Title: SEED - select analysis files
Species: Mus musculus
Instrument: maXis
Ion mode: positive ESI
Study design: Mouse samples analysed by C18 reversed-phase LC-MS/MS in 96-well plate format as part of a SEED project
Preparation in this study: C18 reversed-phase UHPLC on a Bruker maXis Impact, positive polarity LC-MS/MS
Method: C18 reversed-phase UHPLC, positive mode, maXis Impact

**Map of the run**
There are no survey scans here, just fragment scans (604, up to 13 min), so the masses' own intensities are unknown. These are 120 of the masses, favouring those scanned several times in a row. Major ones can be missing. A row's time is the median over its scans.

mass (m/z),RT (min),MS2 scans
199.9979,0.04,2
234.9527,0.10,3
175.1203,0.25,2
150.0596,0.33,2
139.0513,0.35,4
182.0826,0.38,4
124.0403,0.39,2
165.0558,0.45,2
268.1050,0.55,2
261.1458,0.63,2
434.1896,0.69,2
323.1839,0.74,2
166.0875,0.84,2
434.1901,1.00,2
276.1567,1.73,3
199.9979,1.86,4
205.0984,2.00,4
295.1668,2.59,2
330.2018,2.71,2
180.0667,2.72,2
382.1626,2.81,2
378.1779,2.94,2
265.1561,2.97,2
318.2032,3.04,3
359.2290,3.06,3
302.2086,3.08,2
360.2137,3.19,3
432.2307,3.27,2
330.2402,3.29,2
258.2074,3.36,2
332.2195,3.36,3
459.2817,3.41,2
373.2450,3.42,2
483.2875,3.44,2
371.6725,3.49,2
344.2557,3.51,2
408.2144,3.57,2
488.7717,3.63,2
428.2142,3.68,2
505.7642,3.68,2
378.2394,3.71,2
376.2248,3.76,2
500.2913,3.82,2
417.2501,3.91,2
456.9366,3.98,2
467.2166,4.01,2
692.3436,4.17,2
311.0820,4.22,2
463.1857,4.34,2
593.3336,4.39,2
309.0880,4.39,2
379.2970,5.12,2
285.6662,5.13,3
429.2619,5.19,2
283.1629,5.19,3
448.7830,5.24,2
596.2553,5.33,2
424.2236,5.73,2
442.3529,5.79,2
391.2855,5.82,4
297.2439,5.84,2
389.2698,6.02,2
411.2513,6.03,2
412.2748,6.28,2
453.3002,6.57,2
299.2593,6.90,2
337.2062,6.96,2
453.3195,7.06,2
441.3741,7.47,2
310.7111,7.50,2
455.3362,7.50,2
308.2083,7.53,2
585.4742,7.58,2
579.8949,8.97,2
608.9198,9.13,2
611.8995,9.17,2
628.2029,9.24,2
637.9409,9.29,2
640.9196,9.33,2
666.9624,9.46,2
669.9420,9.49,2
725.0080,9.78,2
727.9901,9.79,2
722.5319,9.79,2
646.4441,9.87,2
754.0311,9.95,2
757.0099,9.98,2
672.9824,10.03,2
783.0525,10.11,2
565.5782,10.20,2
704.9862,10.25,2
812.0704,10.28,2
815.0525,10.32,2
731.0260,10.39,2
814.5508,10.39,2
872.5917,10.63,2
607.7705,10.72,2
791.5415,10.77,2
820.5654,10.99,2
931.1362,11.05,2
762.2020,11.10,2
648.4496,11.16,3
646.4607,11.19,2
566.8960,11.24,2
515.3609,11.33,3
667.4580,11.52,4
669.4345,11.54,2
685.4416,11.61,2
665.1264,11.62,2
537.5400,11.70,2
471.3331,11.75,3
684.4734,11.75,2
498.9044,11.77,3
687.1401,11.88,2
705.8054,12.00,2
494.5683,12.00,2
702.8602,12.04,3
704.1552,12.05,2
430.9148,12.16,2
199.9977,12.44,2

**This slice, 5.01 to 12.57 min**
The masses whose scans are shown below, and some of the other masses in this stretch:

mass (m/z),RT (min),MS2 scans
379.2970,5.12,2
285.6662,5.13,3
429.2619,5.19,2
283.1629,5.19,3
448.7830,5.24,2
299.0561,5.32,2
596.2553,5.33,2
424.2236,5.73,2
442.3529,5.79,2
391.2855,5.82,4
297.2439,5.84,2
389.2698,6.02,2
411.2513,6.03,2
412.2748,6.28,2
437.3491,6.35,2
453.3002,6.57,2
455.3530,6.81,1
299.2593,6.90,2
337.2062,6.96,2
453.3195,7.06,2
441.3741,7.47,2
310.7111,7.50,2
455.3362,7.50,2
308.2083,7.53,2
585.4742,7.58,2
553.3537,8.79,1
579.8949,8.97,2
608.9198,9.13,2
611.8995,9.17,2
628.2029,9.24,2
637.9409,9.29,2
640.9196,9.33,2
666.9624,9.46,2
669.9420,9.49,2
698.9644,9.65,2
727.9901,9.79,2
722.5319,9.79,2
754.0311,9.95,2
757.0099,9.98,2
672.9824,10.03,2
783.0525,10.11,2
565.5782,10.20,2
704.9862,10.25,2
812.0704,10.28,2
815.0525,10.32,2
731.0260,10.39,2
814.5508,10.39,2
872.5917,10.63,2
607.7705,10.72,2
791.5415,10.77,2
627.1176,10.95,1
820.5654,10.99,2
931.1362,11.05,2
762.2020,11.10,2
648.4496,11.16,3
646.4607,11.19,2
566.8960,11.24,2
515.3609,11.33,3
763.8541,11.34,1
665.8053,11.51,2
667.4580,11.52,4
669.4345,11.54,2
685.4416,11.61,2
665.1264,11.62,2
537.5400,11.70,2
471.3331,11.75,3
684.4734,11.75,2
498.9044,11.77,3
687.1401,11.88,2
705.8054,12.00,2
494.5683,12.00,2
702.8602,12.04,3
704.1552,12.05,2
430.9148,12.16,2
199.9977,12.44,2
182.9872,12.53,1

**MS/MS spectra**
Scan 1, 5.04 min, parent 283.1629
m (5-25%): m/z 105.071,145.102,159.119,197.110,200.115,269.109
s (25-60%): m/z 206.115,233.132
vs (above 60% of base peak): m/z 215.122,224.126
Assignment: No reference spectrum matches. No formula scored well.

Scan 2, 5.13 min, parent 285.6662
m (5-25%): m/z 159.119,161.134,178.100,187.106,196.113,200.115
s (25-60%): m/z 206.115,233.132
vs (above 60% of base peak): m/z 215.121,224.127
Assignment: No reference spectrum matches. No formula scored well.

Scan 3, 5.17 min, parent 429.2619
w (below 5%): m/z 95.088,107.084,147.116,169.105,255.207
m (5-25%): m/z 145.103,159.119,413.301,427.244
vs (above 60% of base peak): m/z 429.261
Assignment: Composition C24H38NaO5+; not identified further. (p = 0.97). Class: Steroids and steroid derivatives. This scan alone may not settle the call.
Assigned peaks: 145.103: C11H13+; 159.119: C12H15+; 429.261: precursor

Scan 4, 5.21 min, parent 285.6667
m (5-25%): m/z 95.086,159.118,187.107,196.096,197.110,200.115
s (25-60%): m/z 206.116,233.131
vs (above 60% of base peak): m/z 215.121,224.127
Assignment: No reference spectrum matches. No formula scored well.

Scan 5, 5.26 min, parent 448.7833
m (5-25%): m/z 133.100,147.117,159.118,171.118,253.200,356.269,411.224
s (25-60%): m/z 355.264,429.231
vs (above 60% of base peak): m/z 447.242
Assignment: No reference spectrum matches. No formula scored well. Small ions: 171.118 C13H15+, 159.118 C12H15+.

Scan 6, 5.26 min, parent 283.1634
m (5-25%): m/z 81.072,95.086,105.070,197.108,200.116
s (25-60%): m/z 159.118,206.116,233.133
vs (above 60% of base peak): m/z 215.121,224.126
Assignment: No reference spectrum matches. No formula scored well. Small ions: 105.070 C8H9+, 95.086 C7H11+, 81.072 C6H9+.

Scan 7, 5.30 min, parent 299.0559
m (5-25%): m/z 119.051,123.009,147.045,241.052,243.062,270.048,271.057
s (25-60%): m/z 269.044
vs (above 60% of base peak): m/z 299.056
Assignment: Tentatively Irilone, O=c1c(-c2ccc(O)cc2)coc2cc3c(c(O)c12)OCO3 (C16H10O6, [M+H]+). (p = 0.67). Class: Isoflavonoids.
Assigned peaks: 119.051: C8H7O+ (C8H4O5 lost); 147.045: C9H7O2+ (C7H4O4 lost); 241.052: C14H9O4+ (C2H2O2 lost); 269.044: C15H9O5+ (CH2O lost); 299.056: precursor
Chance of each structure for C16H10O6 [M+H]+: Irilone, O=c1c(-c2ccc(O)cc2)coc2cc3c(c(O)c12)OCO3 67%; 8,9-dihydroxy-7-phenyl-[1,3]dioxolo[4,5-g]chromen-6-one, O=c1oc2cc3c(c(O)c2c(O)c1-c1ccccc1)OCO3 3%; something else 30%

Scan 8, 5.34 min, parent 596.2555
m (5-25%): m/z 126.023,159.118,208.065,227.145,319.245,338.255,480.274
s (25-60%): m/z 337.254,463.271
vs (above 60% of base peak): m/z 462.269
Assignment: Tentatively 3-Sulfocholyltaurine, CC(CCC(=O)NCCS(=O)(=O)O)C1CCC2C3C(O)CC4CC(OS(=O)(=O)O)CCC4(C)C3CC(O)C12C or a related isomer (C26H45NO10S2, [M+H]+). (p = 0.52). Class: Steroids and steroid derivatives.
Assigned peaks: 126.023: C2H8NO3S+; 159.118: C12H15+; 208.065: C7H14NO4S+; 227.145: C16H19O+; 337.254: C24H33O+
Chance of each structure for C26H45NO10S2 [M+H]+: 3-Sulfocholyltaurine, CC(CCC(=O)NCCS(=O)(=O)O)C1CCC2C3C(O)CC4CC(OS(=O)(=O)O)CCC4(C)C3CC(O)C12C 40%; CC(CCC(=O)NCCS(=O)(=O)O)C1CCC2C3C(OS(=O)(=O)O)CC4CC(O)CCC4(C)C3CC(O)C12C 13%; CC(CCC(=O)NCCS(=O)(=O)O)C1CCC2C3C(OS(=O)(=O)O)C(O)C4CC(O)CCC4(C)C3CCC12C 6%; something else 41%

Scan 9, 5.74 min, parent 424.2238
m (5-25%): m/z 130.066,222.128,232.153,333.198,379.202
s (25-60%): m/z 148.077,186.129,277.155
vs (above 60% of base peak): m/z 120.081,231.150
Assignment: C24H30N3O4+; most likely C24H29N3O4 as [M+H]+. No structure assigned. (p = 0.77). Class: Carboxylic acids and derivatives.
Assigned peaks: 120.081: C8H10N+; 130.066: C9H8N+; 148.077: C9H10NO+; 186.129: C13H16N+; 222.128: C16H16N+; 231.150: C14H19N2O+ (C10H11NO3 lost); 277.155: C15H21N2O3+ (C9H9NO lost); 333.198: C22H25N2O+ (C2H5NO3 lost); 379.202: C23H27N2O3+ (CH3NO lost)

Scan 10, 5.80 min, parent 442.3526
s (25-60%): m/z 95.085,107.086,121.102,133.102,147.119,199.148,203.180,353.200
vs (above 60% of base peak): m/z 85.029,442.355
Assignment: Composition C25H48NO5+; not identified further. This scan alone may not settle the call. (p = 0.93).
Assigned peaks: 85.029: C4H5O2+; 95.085: C7H11+; 107.086: C8H11+; 121.102: C9H13+; 133.102: C10H13+; 203.180: C15H23+; 442.355: precursor

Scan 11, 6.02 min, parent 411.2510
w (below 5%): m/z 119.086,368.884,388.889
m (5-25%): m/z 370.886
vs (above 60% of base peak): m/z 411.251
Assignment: Composition C24H36NaO4+; not identified further. This scan alone may not settle the call.

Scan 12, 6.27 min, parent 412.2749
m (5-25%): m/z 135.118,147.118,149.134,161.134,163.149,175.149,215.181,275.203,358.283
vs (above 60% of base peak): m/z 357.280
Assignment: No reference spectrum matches. No formula scored well. Small ions: 161.134 C12H17+, 149.134 C11H17+, 147.118 C11H15+, 135.118 C10H15+.

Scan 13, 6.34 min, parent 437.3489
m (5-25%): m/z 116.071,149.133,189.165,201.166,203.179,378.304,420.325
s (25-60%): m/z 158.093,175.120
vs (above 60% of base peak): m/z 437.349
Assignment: Probably FA 18:2 amide of arginine, C24H44N4O3, as [M+H]+. (p = 0.76).
Assigned peaks: 116.071: C5H10NO2+; 149.133: C11H17+; 158.093: C6H12N3O2+; 175.120: C6H15N4O2+; 189.165: C14H21+; 201.166: C15H21+; 203.179: C15H23+; 378.304: C23H40NO3+ (CH5N3 lost); 420.325: C24H42N3O3+ (NH3 lost); 437.349: precursor

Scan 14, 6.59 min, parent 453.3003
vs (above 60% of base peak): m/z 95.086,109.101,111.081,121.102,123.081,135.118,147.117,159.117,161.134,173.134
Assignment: Best ion formula, uncertain: C29H41O4+. (p = 0.69).
Assigned peaks: 95.086: C7H11+; 109.101: C8H13+; 111.081: C7H11O+; 121.102: C9H13+; 123.081: C8H11O+; 135.118: C10H15+; 147.117: C11H15+; 159.117: C12H15+; 161.134: C12H17+; 173.134: C13H17+

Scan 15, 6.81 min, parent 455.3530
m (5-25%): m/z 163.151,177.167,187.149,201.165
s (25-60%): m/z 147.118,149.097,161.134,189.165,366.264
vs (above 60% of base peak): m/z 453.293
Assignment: Composition C30H47O3+; not identified further. (p = 1.00).
Assigned peaks: 147.118: C11H15+; 149.097: C10H13O+; 161.134: C12H17+; 163.151: C12H19+; 187.149: C14H19+; 189.165: C14H21+; 201.165: C15H21+

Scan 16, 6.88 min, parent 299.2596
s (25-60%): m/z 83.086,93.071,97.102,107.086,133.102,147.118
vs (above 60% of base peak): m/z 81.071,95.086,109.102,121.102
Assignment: A weak lead: FA 18:1;O, C18H34O3, [M+H]+. (p = 0.51).
Assigned peaks: 81.071: C6H9+; 83.086: C6H11+; 93.071: C7H9+; 95.086: C7H11+; 97.102: C7H13+; 107.086: C8H11+; 109.102: C8H13+ (C10H22O3 lost); 121.102: C9H13+; 133.102: C10H13+; 147.118: C11H15+

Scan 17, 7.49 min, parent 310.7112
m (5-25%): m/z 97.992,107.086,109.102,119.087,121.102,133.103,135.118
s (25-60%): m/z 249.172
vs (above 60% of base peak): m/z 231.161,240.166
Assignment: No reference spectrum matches. No formula scored well. Small ions: 109.102 C8H13+, 107.086 C8H11+.

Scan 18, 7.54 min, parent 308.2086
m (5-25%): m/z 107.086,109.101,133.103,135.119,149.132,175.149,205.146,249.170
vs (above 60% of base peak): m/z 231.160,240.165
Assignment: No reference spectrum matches. No formula scored well. Small ions: 135.119 C10H15+, 133.103 C10H13+, 107.086 C8H11+.

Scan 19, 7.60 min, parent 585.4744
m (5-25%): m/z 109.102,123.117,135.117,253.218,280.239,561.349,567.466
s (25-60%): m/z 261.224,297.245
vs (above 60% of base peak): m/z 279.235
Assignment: Best ion formula, uncertain: C34H65O7+.
Assigned peaks: 109.102: C8H13+; 123.117: C9H15+; 135.117: C10H15+; 253.218: C16H29O2+; 261.224: C18H29O+; 279.235: C18H31O2+; 297.245: C18H33O3+; 567.466: C34H63O6+ (H2O lost)

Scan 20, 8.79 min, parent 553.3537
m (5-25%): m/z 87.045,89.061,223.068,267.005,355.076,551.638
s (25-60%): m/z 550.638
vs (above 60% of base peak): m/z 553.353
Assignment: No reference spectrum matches. No formula scored well. Small ions: 89.061 C4H9O2+, 87.045 C4H7O2+.

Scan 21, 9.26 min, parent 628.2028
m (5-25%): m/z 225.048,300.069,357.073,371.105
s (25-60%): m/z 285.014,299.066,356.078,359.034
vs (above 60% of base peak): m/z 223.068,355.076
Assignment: Reads as siloxane background ion. This scan alone may not settle the call. (p = 0.92)

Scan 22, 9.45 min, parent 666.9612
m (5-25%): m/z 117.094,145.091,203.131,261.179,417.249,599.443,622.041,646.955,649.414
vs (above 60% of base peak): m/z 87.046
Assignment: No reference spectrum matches. No formula scored well. Mass differences fit HF to 646.955. Small ions: 87.046 C4H7O2+.

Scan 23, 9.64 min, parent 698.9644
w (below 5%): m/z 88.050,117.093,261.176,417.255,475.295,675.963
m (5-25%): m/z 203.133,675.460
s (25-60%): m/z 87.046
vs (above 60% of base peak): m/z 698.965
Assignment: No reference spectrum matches. No formula scored well. Small ions: 117.093 C6H13O2+, 87.046 C4H7O2+.

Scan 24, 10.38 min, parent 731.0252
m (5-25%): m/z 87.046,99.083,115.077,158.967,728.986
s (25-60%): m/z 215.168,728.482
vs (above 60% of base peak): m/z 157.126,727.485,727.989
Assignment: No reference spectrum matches. No formula scored well. Small ions: 99.083 C6H11O+, 87.046 C4H7O2+.

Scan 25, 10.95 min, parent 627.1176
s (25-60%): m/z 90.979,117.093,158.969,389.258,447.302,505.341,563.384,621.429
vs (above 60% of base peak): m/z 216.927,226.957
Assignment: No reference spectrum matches. No formula scored well. Small ions: 117.093 C6H13O2+.

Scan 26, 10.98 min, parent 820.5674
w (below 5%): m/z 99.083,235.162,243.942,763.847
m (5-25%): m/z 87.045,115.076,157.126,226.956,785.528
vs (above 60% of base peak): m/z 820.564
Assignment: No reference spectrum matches. No formula scored well. Mass differences fit H2O + NH3 to 785.528. Small ions: 87.045 C4H7O2+.

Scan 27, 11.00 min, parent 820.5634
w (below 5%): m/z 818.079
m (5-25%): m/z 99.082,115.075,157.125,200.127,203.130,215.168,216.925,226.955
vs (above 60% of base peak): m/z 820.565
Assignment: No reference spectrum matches. No formula scored well. Small ions: 99.082 C6H11O+.

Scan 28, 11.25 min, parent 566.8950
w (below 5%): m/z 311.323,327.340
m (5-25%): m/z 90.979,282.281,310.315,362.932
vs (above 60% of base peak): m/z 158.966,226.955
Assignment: Reads as inorganic or metal-containing ion. (p = 0.80)

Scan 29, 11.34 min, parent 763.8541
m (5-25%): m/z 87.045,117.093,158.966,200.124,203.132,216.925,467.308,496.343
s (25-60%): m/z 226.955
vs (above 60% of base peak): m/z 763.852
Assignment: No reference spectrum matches. No formula scored well. Small ions: 117.093 C6H13O2+, 87.045 C4H7O2+.

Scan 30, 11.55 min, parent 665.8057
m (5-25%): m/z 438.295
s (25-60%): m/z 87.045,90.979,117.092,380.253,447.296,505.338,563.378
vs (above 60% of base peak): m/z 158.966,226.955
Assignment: Reads as inorganic or metal-containing ion. This scan alone may not settle the call. (p = 0.78)

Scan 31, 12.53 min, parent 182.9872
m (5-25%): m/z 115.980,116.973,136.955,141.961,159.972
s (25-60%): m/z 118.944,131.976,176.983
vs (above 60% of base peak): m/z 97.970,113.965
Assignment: Reads as inorganic or metal-containing ion. (p = 0.80)

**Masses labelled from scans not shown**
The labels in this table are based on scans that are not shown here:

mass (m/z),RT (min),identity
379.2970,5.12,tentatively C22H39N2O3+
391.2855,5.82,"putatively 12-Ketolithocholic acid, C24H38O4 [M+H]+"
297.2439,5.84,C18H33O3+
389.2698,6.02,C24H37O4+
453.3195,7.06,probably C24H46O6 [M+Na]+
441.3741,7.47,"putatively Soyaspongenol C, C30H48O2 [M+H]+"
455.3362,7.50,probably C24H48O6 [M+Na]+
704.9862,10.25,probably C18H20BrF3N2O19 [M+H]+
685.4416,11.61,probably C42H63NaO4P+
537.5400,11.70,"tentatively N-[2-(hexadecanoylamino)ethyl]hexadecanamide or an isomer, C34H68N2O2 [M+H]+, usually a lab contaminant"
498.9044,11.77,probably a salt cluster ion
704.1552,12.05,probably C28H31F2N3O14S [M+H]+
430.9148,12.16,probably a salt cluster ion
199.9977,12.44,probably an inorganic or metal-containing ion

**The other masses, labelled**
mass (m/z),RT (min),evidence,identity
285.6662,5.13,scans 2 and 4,unknown
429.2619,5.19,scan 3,probably C24H38NaO5+
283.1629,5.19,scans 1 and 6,unknown
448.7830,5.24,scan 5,unknown
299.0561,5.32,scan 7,"tentatively Irilone, C16H10O6 [M+H]+"
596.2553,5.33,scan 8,"tentatively 3-Sulfocholyltaurine or an isomer, C26H45NO10S2 [M+H]+"
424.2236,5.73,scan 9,probably C24H29N3O4 [M+H]+
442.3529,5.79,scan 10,probably C25H48NO5+
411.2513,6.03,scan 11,probably C24H36NaO4+
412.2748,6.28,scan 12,unknown
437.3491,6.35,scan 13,"likely FA 18:2 amide of arginine, C24H44N4O3 [M+H]+"
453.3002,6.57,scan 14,tentatively C29H41O4+
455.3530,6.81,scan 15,C30H47O3+
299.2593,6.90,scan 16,"tentatively FA 18:1;O, C18H34O3 [M+H]+"
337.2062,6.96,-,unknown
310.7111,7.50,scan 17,unknown
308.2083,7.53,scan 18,unknown
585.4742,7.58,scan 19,tentatively C34H65O7+
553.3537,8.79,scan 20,unknown
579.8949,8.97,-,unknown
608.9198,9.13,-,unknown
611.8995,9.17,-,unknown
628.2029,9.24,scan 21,probably a siloxane background ion
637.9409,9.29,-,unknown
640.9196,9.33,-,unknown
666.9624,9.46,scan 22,unknown
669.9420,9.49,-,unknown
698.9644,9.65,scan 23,unknown
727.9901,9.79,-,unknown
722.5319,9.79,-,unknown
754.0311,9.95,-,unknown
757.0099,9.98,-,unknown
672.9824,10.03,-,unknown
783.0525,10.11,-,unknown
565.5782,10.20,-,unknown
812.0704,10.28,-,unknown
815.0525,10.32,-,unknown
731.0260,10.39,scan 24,unknown
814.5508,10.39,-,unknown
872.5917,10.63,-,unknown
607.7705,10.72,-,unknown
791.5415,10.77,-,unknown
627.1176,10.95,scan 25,unknown
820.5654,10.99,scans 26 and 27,unknown
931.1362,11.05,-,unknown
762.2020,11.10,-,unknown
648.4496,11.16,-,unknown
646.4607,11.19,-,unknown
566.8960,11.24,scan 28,probably an inorganic or metal-containing ion
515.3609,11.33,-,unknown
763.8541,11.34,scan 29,unknown
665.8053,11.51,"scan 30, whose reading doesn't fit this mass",unknown
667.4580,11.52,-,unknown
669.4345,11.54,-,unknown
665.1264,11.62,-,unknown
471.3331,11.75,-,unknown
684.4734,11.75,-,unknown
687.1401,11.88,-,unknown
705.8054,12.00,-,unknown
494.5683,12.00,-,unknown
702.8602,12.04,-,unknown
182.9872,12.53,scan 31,probably an inorganic or metal-containing ion